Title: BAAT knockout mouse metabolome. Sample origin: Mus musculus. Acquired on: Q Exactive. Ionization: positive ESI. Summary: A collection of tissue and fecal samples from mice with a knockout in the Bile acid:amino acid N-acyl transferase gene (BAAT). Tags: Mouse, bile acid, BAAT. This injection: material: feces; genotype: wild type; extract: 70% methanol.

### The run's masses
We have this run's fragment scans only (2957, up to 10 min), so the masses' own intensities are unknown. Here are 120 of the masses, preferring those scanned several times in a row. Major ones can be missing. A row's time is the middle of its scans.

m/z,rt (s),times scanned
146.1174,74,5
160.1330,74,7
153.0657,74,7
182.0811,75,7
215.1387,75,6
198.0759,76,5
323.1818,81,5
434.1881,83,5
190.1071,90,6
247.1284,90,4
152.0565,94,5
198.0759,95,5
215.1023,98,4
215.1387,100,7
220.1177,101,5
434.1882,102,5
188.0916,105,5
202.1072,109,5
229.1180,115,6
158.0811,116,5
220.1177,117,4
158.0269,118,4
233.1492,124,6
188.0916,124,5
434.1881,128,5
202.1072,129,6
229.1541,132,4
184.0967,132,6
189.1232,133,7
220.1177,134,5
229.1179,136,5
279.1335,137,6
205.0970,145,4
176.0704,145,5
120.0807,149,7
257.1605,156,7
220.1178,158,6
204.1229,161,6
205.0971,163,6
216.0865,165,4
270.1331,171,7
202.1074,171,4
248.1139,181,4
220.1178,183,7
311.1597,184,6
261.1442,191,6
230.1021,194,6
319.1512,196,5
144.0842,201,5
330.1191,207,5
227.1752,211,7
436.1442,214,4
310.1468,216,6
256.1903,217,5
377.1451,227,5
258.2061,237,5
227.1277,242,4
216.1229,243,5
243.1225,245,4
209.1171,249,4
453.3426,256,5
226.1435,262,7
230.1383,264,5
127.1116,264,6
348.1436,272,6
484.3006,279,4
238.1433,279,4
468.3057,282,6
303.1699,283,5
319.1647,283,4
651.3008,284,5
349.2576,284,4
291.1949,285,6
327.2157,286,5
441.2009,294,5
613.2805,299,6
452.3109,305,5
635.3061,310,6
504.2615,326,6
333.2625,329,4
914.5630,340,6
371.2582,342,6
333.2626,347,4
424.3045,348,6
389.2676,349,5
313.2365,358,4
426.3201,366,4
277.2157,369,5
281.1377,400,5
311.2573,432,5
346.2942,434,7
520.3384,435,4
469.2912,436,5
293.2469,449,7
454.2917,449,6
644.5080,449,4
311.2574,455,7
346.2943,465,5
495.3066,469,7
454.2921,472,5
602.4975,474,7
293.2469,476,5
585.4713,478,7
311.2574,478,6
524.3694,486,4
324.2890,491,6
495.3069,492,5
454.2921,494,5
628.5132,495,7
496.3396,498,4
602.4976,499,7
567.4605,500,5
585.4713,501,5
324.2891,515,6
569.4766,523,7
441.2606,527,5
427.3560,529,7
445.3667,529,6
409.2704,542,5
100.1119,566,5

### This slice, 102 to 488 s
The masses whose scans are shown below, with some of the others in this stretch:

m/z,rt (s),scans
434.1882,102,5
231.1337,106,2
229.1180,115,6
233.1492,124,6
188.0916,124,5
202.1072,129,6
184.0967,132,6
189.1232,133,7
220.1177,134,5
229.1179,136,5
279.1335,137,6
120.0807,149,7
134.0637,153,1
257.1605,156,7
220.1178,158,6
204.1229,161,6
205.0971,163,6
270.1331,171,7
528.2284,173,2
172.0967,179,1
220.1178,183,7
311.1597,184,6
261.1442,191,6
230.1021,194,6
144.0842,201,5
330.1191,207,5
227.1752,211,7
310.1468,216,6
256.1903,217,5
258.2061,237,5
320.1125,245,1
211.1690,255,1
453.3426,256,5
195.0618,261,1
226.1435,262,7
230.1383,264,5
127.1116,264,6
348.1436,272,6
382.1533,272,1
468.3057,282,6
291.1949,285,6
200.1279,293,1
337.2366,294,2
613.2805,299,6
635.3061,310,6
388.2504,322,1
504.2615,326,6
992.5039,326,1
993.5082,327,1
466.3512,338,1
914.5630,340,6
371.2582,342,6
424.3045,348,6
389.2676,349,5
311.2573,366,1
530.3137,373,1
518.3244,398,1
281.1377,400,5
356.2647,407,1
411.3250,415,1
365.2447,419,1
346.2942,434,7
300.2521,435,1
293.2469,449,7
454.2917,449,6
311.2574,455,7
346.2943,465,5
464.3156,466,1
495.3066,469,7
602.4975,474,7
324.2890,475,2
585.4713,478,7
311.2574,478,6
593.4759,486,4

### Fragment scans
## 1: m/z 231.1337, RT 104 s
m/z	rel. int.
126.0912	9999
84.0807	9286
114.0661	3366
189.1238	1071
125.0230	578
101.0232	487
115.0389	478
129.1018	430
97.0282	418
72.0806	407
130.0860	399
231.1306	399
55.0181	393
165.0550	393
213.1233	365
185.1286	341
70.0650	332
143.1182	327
[M+H]+ of C10H18N2O4, probably N,N'-Diacetyl-lysine, CC(=O)NCCCCC(NC(C)=O)C(=O)O. (p = 0.76). Class: Carboxylic acids and derivatives.
Candidates for C10H18N2O4 [M+H]+, with the chance of each: N,N'-Diacetyl-lysine, CC(=O)NCCCCC(NC(C)=O)C(=O)O 76% | something else 24%
Assigned peaks: 72.0806: C4H10N+ | 84.0807: C5H10N+ | 97.0282: C5H5O2+ | 101.0232: C4H5O3+ | 115.0389: C5H7O3+ | 125.0230: C6H5O3+ | 126.0912: C7H12NO+ | 129.1018: C6H13N2O+ | 189.1238: C8H17N2O3+ (C2H2O lost)

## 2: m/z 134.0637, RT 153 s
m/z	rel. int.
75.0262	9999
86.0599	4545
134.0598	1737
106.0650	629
[M+H]+ of C5H11NOS; best candidate, uncertain: N-(2-methylsulfanylethyl)acetamide, CSCCNC(C)=O. (p = 0.56).
Candidates for C5H11NOS [M+H]+, with the chance of each: N-(2-methylsulfanylethyl)acetamide, CSCCNC(C)=O 56% | something else 44%
Assigned peaks: 75.0262: C3H7S+ (C2H5NO lost) | 86.0599: C4H8NO+ (CH4S lost)

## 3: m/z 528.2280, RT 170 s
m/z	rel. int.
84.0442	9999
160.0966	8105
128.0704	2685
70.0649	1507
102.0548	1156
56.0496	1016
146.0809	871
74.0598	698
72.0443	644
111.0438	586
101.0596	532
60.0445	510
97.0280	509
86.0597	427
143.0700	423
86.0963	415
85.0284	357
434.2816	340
Tentative composition C20H35N5NaO10+. Another ion of the same compound would help confirm this. (p = 0.52).
Assigned peaks: 56.0496: C3H6N+ | 60.0445: C2H6NO+ | 70.0649: C4H8N+ | 72.0443: C3H6NO+ | 74.0598: C3H8NO+ | 84.0442: C4H6NO+ | 86.0597: C4H8NO+ | 86.0963: C5H12N+ | 97.0280: C5H5O2+ | 101.0596: C5H9O2+ | 102.0548: C4H8NO2+ | 111.0438: C6H7O2+ | 128.0704: C6H10NO2+ | 143.0700: C7H11O3+ | 146.0809: C6H12NO3+ | 160.0966: C7H14NO3+

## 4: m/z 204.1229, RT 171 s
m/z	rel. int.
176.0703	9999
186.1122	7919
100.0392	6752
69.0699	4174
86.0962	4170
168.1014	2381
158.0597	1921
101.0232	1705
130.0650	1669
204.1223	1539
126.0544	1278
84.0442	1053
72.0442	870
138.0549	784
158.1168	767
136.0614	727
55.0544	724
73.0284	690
The ion is C9H18NO4+. (p = 0.91).
Assigned peaks: 55.0544: C4H7+ | 69.0699: C5H9+ | 72.0442: C3H6NO+ | 73.0284: C3H5O2+ | 84.0442: C4H6NO+ | 86.0962: C5H12N+ | 100.0392: C4H6NO2+ | 101.0232: C4H5O3+ | 126.0544: C6H8NO2+ | 138.0549: C7H8NO2+ | 158.1168: C8H16NO2+ (CH2O2 lost) | 168.1014: C9H14NO2+ (2 H2O lost) | 186.1122: C9H16NO3+ (H2O lost) | 204.1223: C9H18NO4+ (precursor)

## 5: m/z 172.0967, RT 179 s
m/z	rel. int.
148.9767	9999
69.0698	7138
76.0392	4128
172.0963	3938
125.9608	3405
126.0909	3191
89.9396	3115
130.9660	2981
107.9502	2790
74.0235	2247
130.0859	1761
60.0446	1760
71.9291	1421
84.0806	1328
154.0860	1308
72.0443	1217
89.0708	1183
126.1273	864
The ion is C8H14NO3+.

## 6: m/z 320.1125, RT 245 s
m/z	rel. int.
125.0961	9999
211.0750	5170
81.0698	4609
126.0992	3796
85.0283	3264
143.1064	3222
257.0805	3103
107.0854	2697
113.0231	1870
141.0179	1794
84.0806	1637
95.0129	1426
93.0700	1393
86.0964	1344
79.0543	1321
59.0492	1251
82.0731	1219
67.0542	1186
Tentative composition C16H18NO6+. (p = 0.61).
Assigned peaks: 59.0492: C3H7O+ | 67.0542: C5H7+ | 79.0543: C6H7+ | 81.0698: C6H9+ | 84.0806: C5H10N+ | 85.0283: C4H5O2+ | 86.0964: C5H12N+ | 93.0700: C7H9+ | 95.0129: C5H3O2+ | 107.0854: C8H11+ | 113.0231: C5H5O3+ | 125.0961: C8H13O+ | 141.0179: C6H5O4+ | 211.0750: C14H11O2+ | 257.0805: C15H13O4+ (CH5NO2 lost)

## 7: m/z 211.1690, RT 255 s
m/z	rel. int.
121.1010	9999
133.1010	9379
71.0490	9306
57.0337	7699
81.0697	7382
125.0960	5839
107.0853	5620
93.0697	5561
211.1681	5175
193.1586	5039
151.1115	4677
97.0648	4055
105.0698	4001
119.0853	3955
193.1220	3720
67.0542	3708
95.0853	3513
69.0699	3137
Neutral losses: H2O to 193.1586. Small ions: 151.1115 C10H15O+, 125.0960 C8H13O+, 107.0853 C8H11+, 97.0648 C6H9O+, 95.0853 C7H11+, 93.0697 C7H9+, 81.0697 C6H9+, 71.0490 C4H7O+, 69.0699 C5H9+, 67.0542 C5H7+, 57.0337 C3H5O+.

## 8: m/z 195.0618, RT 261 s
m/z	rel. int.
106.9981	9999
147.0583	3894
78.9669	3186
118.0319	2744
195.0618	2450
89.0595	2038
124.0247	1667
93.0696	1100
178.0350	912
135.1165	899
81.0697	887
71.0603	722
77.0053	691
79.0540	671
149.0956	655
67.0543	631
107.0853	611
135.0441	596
Likely formula C6H14N2OS2 ([M+H]+, ion C6H15N2OS2+). (p = 0.86).
Candidates for C6H14N2OS2 [M+H]+, with the chance of each: CSSCCNC(=O)CCN (in silico) 22% | something else 78%
Assigned peaks: 67.0543: C5H7+ | 71.0603: C3H7N2+ | 77.0053: C2H5OS+ | 78.9669: CH3S2+ | 79.0540: C6H7+ | 81.0697: C6H9+ | 106.9981: C3H7S2+ (C3H8N2O lost) | 118.0319: C4H8NOS+ (C2H7NS lost) | 124.0247: C3H10NS2+ (C3H5NO lost) | 147.0583: C5H11N2OS+ (CH4S lost) | 178.0350: C6H12NOS2+ (NH3 lost) | 195.0618: C6H15N2OS2+ (precursor)

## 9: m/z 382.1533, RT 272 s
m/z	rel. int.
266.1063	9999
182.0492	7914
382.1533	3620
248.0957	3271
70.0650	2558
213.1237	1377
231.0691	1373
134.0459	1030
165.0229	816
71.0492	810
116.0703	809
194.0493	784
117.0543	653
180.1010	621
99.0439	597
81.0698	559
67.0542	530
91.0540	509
Likely formula C16H23N5O4S ([M+H]+, ion C16H24N5O4S+). (p = 0.87). Class: Purine nucleosides.
Candidates for C16H23N5O4S [M+H]+, with the chance of each: CSc1nc(NCC=C(C)CO)c2ncn(C3CC(O)C(CO)O3)c2n1 (in silico) 20% | something else 80%
Assigned peaks: 67.0542: C5H7+ | 70.0650: C4H8N+ | 71.0492: C4H7O+ | 81.0698: C6H9+ | 91.0540: C7H7+ | 99.0439: C5H7O2+ | 116.0703: C5H10NO2+ | 117.0543: C5H9O3+ | 134.0459: C5H4N5+ | 165.0229: C6H5N4S+ | 180.1010: C10H14NO2+ | 182.0492: C6H8N5S+ | 194.0493: C7H8N5S+ | 213.1237: C10H17N2O3+ | 266.1063: C11H16N5OS+ | 382.1533: C16H24N5O4S+ (precursor)

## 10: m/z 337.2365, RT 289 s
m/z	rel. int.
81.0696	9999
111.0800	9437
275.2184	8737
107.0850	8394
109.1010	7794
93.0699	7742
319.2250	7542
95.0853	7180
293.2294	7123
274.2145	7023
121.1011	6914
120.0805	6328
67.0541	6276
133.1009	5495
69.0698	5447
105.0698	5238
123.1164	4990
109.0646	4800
Neutral losses: H2O to 319.2250. Small ions: 133.1009 C10H13+, 123.1164 C9H15+, 120.0805 C8H10N+, 111.0800 C7H11O+, 109.1010 C8H13+, 109.0646 C7H9O+, 107.0850 C8H11+, 105.0698 C8H9+, 95.0853 C7H11+, 93.0699 C7H9+, 81.0696 C6H9+, 69.0698 C5H9+, 67.0541 C5H7+. Commonly read as 120.0805 (phenylalanine immonium), though other structures fit.

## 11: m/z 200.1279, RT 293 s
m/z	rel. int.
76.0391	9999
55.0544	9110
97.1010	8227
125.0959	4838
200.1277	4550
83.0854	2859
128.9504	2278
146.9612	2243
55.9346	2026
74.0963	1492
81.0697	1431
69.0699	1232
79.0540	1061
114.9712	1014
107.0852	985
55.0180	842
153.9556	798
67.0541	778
The ion is C10H18NO3+. (p = 1.00). Class: Carboxylic acids and derivatives.
Assigned peaks: 55.0180: C3H3O+ | 55.0544: C4H7+ | 67.0541: C5H7+ | 69.0699: C5H9+ | 74.0963: C4H12N+ | 76.0391: C2H6NO2+ | 79.0540: C6H7+ | 81.0697: C6H9+ | 83.0854: C6H11+ | 97.1010: C7H13+ | 107.0852: C8H11+ (C2H7NO3 lost) | 125.0959: C8H13O+ (C2H5NO2 lost) | 200.1277: C10H18NO3+ (precursor)

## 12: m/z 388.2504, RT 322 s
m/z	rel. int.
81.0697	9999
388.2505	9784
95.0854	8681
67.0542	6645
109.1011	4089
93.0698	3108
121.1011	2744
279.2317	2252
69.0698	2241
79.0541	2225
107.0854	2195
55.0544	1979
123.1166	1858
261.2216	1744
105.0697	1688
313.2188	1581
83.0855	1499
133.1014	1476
Tentative composition C20H38NO4S+. (p = 0.53).
Assigned peaks: 55.0544: C4H7+ | 67.0542: C5H7+ | 69.0698: C5H9+ | 79.0541: C6H7+ | 81.0697: C6H9+ | 83.0855: C6H11+ | 93.0698: C7H9+ | 95.0854: C7H11+ | 105.0697: C8H9+ | 107.0854: C8H11+ | 109.1011: C8H13+ | 123.1166: C9H15+ | 133.1014: C10H13+ | 261.2216: C18H29O+ | 279.2317: C18H31O2+ | 313.2188: C18H33O2S+ (C2H5NO2 lost) | 388.2505: C20H38NO4S+ (precursor)

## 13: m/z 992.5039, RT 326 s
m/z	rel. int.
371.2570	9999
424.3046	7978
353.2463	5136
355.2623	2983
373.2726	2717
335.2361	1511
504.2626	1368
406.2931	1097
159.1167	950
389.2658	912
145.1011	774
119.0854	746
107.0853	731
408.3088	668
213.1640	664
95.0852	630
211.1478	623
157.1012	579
Small ions: 159.1167 C12H15+, 157.1012 C12H13+, 145.1011 C11H13+, 119.0854 C9H11+, 107.0853 C8H11+, 95.0852 C7H11+.

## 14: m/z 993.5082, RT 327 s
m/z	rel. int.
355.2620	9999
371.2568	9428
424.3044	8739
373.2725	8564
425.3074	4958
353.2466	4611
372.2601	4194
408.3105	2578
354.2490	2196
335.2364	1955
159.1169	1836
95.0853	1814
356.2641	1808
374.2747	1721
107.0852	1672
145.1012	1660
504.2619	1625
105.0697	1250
Small ions: 159.1169 C12H15+, 145.1012 C11H13+, 107.0852 C8H11+, 105.0697 C8H9+, 95.0853 C7H11+.

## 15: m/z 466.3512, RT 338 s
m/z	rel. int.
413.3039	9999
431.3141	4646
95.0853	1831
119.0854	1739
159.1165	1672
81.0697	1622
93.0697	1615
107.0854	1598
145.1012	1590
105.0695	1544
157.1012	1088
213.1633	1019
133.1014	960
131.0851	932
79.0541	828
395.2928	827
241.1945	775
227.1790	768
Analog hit: 12-Ketolithocholic acid | CC(CCC(=O)O)C1CCC2C3CCC4CC(O)CCC4(C)C3CC(=O)C12C | [M+NH4]+ | delta +58.0419 | +C3H6O. So [M+NH4]+ of C27H44O5. The formula is firmer than the structure.
Assigned peaks: 79.0541: C6H7+ | 81.0697: C6H9+ | 93.0697: C7H9+ | 95.0853: C7H11+ | 105.0695: C8H9+ | 107.0854: C8H11+ | 119.0854: C9H11+ | 131.0851: C10H11+ | 133.1014: C10H13+ | 145.1012: C11H13+ | 157.1012: C12H13+ | 159.1165: C12H15+ | 213.1633: C16H21+ | 227.1790: C17H23+ | 395.2928: C27H39O2+ | 413.3039: C27H41O3+ (2 H2O + NH3 lost) | 431.3141: C27H43O4+ (H2O + NH3 lost)

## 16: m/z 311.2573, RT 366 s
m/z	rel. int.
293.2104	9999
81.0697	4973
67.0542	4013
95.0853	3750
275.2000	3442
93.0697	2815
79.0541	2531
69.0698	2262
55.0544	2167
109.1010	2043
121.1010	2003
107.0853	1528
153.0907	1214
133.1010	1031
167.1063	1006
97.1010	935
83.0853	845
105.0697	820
The ion is C19H35O3+. (p = 1.00).
Assigned peaks: 55.0544: C4H7+ | 67.0542: C5H7+ | 69.0698: C5H9+ | 79.0541: C6H7+ | 81.0697: C6H9+ | 83.0853: C6H11+ | 93.0697: C7H9+ | 95.0853: C7H11+ | 97.1010: C7H13+ | 105.0697: C8H9+ | 107.0853: C8H11+ | 109.1010: C8H13+ | 133.1010: C10H13+ | 153.0907: C9H13O2+ | 167.1063: C10H15O2+

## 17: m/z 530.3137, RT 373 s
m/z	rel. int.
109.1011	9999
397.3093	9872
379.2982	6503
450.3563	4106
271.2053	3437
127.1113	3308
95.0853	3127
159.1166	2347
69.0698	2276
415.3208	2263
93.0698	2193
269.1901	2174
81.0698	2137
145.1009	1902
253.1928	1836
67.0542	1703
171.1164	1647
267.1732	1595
Tentative composition C27H48NO7S+. Another ion of the same compound would help confirm this. (p = 0.86).
Assigned peaks: 67.0542: C5H7+ | 69.0698: C5H9+ | 81.0698: C6H9+ | 93.0698: C7H9+ | 95.0853: C7H11+ | 109.1011: C8H13+ | 127.1113: C8H15O+ | 145.1009: C11H13+ | 159.1166: C12H15+ | 171.1164: C13H15+ | 267.1732: C19H23O+ | 269.1901: C19H25O+ | 271.2053: C19H27O+ | 450.3563: C27H48NO4+ (SO3 lost)

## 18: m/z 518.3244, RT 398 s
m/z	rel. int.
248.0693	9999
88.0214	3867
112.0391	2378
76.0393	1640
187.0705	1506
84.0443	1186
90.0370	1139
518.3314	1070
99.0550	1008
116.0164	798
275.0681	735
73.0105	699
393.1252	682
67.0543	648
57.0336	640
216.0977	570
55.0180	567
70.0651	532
Tentative composition C26H49NO7P+. A better scan would help confirm this.

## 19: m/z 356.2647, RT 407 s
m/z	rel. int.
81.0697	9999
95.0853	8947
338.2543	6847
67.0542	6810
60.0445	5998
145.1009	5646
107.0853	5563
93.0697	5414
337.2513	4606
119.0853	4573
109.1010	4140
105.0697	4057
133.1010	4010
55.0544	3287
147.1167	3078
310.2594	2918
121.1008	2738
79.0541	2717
The ion is C24H35O2+. The selected precursor is its M+1 isotope peak. (p = 0.90)

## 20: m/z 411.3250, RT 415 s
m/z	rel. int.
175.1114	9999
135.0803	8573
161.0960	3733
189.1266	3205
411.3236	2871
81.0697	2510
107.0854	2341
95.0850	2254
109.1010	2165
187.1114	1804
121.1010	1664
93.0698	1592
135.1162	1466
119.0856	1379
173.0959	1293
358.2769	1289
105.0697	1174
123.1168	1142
Likely formula C28H42O2 ([M+H]+, ion C28H43O2+). (p = 0.81). Class: Prenol lipids.
Assigned peaks: 81.0697: C6H9+ | 93.0698: C7H9+ | 95.0850: C7H11+ | 105.0697: C8H9+ | 107.0854: C8H11+ | 109.1010: C8H13+ | 119.0856: C9H11+ | 123.1168: C9H15+ | 135.0803: C9H11O+ | 135.1162: C10H15+ | 161.0960: C11H13O+ | 173.0959: C12H13O+ | 175.1114: C12H15O+ | 187.1114: C13H15O+ | 189.1266: C13H17O+ | 411.3236: C28H43O2+ (precursor)

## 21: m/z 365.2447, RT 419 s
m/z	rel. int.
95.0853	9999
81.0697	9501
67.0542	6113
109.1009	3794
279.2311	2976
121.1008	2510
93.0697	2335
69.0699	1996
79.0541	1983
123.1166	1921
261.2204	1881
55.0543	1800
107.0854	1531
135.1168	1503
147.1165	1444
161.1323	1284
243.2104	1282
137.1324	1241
Small ions: 161.1323 C12H17+, 147.1165 C11H15+, 137.1324 C10H17+, 135.1168 C10H15+, 123.1166 C9H15+, 109.1009 C8H13+, 107.0854 C8H11+, 95.0853 C7H11+, 93.0697 C7H9+, 81.0697 C6H9+, 79.0541 C6H7+, 69.0699 C5H9+, 67.0542 C5H7+, 55.0543 C4H7+. Tentative formulas, best first: C18H38O5P+ 0.30.

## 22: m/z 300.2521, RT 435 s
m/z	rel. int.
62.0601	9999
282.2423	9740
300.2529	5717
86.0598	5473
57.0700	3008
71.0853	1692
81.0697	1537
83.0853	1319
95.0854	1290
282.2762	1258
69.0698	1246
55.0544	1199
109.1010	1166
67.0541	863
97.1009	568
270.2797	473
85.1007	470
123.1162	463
Likely formula C17H33NO3 ([M+H]+, ion C17H34NO3+). (p = 0.85).
Candidates for C17H33NO3 [M+H]+, with the chance of each: CCCCCCCCCCCCC(=O)CC(=O)NCCO (in silico) 6% | 2-[methyl(tetradecanoyl)amino]acetic acid, CCCCCCCCCCCCCC(=O)N(C)CC(=O)O 3% | CCCCC(=O)CCCCCCCCCC(=O)NCCO (in silico) 3% | something else 88%
Assigned peaks: 55.0544: C4H7+ | 57.0700: C4H9+ | 62.0601: C2H8NO+ | 67.0541: C5H7+ | 69.0698: C5H9+ | 71.0853: C5H11+ | 81.0697: C6H9+ | 83.0853: C6H11+ | 85.1007: C6H13+ | 86.0598: C4H8NO+ | 95.0854: C7H11+ | 97.1009: C7H13+ | 109.1010: C8H13+ | 123.1162: C9H15+ | 282.2423: C17H32NO2+ (H2O lost) | 300.2529: C17H34NO3+ (precursor)

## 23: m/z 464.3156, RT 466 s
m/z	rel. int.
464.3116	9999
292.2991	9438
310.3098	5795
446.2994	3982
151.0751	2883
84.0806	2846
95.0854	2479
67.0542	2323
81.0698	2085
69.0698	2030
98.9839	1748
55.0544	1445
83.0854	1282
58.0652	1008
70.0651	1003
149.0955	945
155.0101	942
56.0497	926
Small ions: 95.0854 C7H11+, 84.0806 C5H10N+, 83.0854 C6H11+, 81.0698 C6H9+, 70.0651 C4H8N+, 69.0698 C5H9+, 67.0542 C5H7+, 58.0652 C3H8N+, 56.0497 C3H6N+, 55.0544 C4H7+. Commonly read as 84.0806 (lysine or pipecolate immonium), though other structures fit.

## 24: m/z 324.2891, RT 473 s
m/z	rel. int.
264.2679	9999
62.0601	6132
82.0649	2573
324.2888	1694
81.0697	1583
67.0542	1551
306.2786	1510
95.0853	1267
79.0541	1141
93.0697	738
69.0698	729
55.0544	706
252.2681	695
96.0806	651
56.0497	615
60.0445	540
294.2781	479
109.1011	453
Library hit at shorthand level: Cer 18:1;O2/2:0 | C20H39NO3 | [M+H-H2O]+. Double-bond positions are not determined. (ceramide).
Assigned peaks: 55.0544: C4H7+ | 56.0497: C3H6N+ | 60.0445: C2H6NO+ | 67.0542: C5H7+ | 69.0698: C5H9+ | 79.0541: C6H7+ | 81.0697: C6H9+ | 82.0649: C5H8N+ | 93.0697: C7H9+ | 95.0853: C7H11+ | 96.0806: C6H10N+ | 109.1011: C8H13+ | 252.2681: C17H34N+ (C3H4O2 lost) | 264.2679: C18H34N+ (C2H4O2 lost) | 294.2781: C19H36NO+ (CH2O lost) | 306.2786: C20H36NO+ (H2O lost) | 324.2888: C20H38NO2+ (precursor)

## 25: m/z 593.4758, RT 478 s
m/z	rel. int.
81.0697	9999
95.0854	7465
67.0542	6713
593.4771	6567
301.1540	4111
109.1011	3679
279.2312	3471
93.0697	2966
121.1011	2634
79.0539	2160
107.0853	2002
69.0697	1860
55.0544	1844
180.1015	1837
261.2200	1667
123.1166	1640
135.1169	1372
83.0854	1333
The ion is C36H65O6+. A better scan would help confirm this. (p = 0.94).
Assigned peaks: 55.0544: C4H7+ | 67.0542: C5H7+ | 69.0697: C5H9+ | 79.0539: C6H7+ | 81.0697: C6H9+ | 83.0854: C6H11+ | 93.0697: C7H9+ | 95.0854: C7H11+ | 107.0853: C8H11+ | 109.1011: C8H13+ | 123.1166: C9H15+ | 135.1169: C10H15+ | 261.2200: C18H29O+ | 279.2312: C18H31O2+ | 593.4771: C36H65O6+ (precursor)

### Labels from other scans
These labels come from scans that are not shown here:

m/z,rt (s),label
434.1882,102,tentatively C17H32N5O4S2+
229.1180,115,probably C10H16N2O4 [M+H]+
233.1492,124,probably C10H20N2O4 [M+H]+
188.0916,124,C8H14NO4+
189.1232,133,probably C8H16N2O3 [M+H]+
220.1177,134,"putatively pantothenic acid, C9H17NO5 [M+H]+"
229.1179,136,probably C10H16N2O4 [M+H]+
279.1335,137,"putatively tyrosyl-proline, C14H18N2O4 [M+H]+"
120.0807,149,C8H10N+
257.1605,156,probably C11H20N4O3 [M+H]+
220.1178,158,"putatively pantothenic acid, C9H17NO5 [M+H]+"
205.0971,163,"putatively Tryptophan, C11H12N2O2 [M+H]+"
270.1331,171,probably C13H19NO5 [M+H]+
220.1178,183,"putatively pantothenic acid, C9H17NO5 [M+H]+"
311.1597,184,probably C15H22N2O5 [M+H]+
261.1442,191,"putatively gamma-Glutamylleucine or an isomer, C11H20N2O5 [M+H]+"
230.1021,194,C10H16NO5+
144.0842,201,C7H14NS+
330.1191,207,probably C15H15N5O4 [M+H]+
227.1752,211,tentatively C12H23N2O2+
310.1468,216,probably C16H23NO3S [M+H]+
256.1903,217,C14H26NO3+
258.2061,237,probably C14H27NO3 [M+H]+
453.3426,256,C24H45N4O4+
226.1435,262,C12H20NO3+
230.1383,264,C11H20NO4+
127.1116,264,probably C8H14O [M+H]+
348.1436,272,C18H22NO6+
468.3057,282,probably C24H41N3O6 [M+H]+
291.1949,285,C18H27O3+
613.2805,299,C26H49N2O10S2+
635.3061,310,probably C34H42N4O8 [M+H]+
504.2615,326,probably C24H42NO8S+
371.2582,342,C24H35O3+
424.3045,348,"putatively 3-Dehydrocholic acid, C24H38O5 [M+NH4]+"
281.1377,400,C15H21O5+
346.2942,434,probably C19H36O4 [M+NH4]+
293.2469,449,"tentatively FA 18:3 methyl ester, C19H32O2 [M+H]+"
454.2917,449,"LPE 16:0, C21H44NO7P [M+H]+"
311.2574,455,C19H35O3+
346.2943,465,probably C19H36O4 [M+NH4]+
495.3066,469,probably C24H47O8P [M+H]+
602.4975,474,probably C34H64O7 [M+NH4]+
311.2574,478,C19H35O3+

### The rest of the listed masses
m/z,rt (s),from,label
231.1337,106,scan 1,"likely N,N'-Diacetyl-lysine, C10H18N2O4 [M+H]+"
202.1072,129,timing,probably [M+H-H2O]+ of the molecule that gives 220.1177 (putatively pantothenic acid)
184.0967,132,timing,probably [M+H-2H2O]+ of the molecule that gives 220.1177 (putatively pantothenic acid)
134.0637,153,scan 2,"tentatively N-(2-methylsulfanylethyl)acetamide, C5H11NOS [M+H]+"
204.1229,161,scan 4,C9H18NO4+
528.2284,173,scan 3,tentatively C20H35N5NaO10+
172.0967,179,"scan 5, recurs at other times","probably C8H14NO3+ (perhaps background, or a peak's tail)"
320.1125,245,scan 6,tentatively C16H18NO6+
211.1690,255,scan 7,unknown
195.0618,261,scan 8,probably C6H14N2OS2 [M+H]+
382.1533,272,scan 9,probably C16H23N5O4S [M+H]+
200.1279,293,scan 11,C10H18NO3+
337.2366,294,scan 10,unknown
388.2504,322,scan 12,tentatively C20H38NO4S+
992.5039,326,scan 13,unknown
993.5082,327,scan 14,unknown
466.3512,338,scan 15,probably C27H44O5 [M+NH4]+
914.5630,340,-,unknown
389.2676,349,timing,probably [M+H-H2O]+ of the molecule that gives 424.3045 (putatively 3-Dehydrocholic acid)
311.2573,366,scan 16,C19H35O3+
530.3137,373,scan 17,tentatively C27H48NO7S+
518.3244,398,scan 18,tentatively C26H49NO7P+
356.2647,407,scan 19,perhaps an isotope peak of C24H35O2+
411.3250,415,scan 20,probably C28H42O2 [M+H]+
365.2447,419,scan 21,unknown
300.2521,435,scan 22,probably C17H33NO3 [M+H]+
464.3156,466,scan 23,unknown
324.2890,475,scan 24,"putatively Cer 18:1;O2/2:0, C20H39NO3 [M+H-H2O]+"
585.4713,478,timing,probably [M+H]+ of the molecule that gives 602.4975 (C34H64O7)
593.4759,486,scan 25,probably C36H65O6+

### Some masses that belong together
- At 134 s, 3 masses probably come from one molecule, putatively pantothenic acid (C9H17NO5): 220.1177 [M+H]+, 202.1072 [M+H-H2O]+ and 184.0967 [M+H-2H2O]+.
- At 348 s, 2 masses probably come from one molecule, putatively 3-Dehydrocholic acid (C24H38O5): 424.3045 [M+NH4]+ and 389.2676 [M+H-H2O]+.
- At 474 s, 2 masses probably come from one molecule, C34H64O7: 602.4975 [M+NH4]+ and 585.4713 [M+H]+.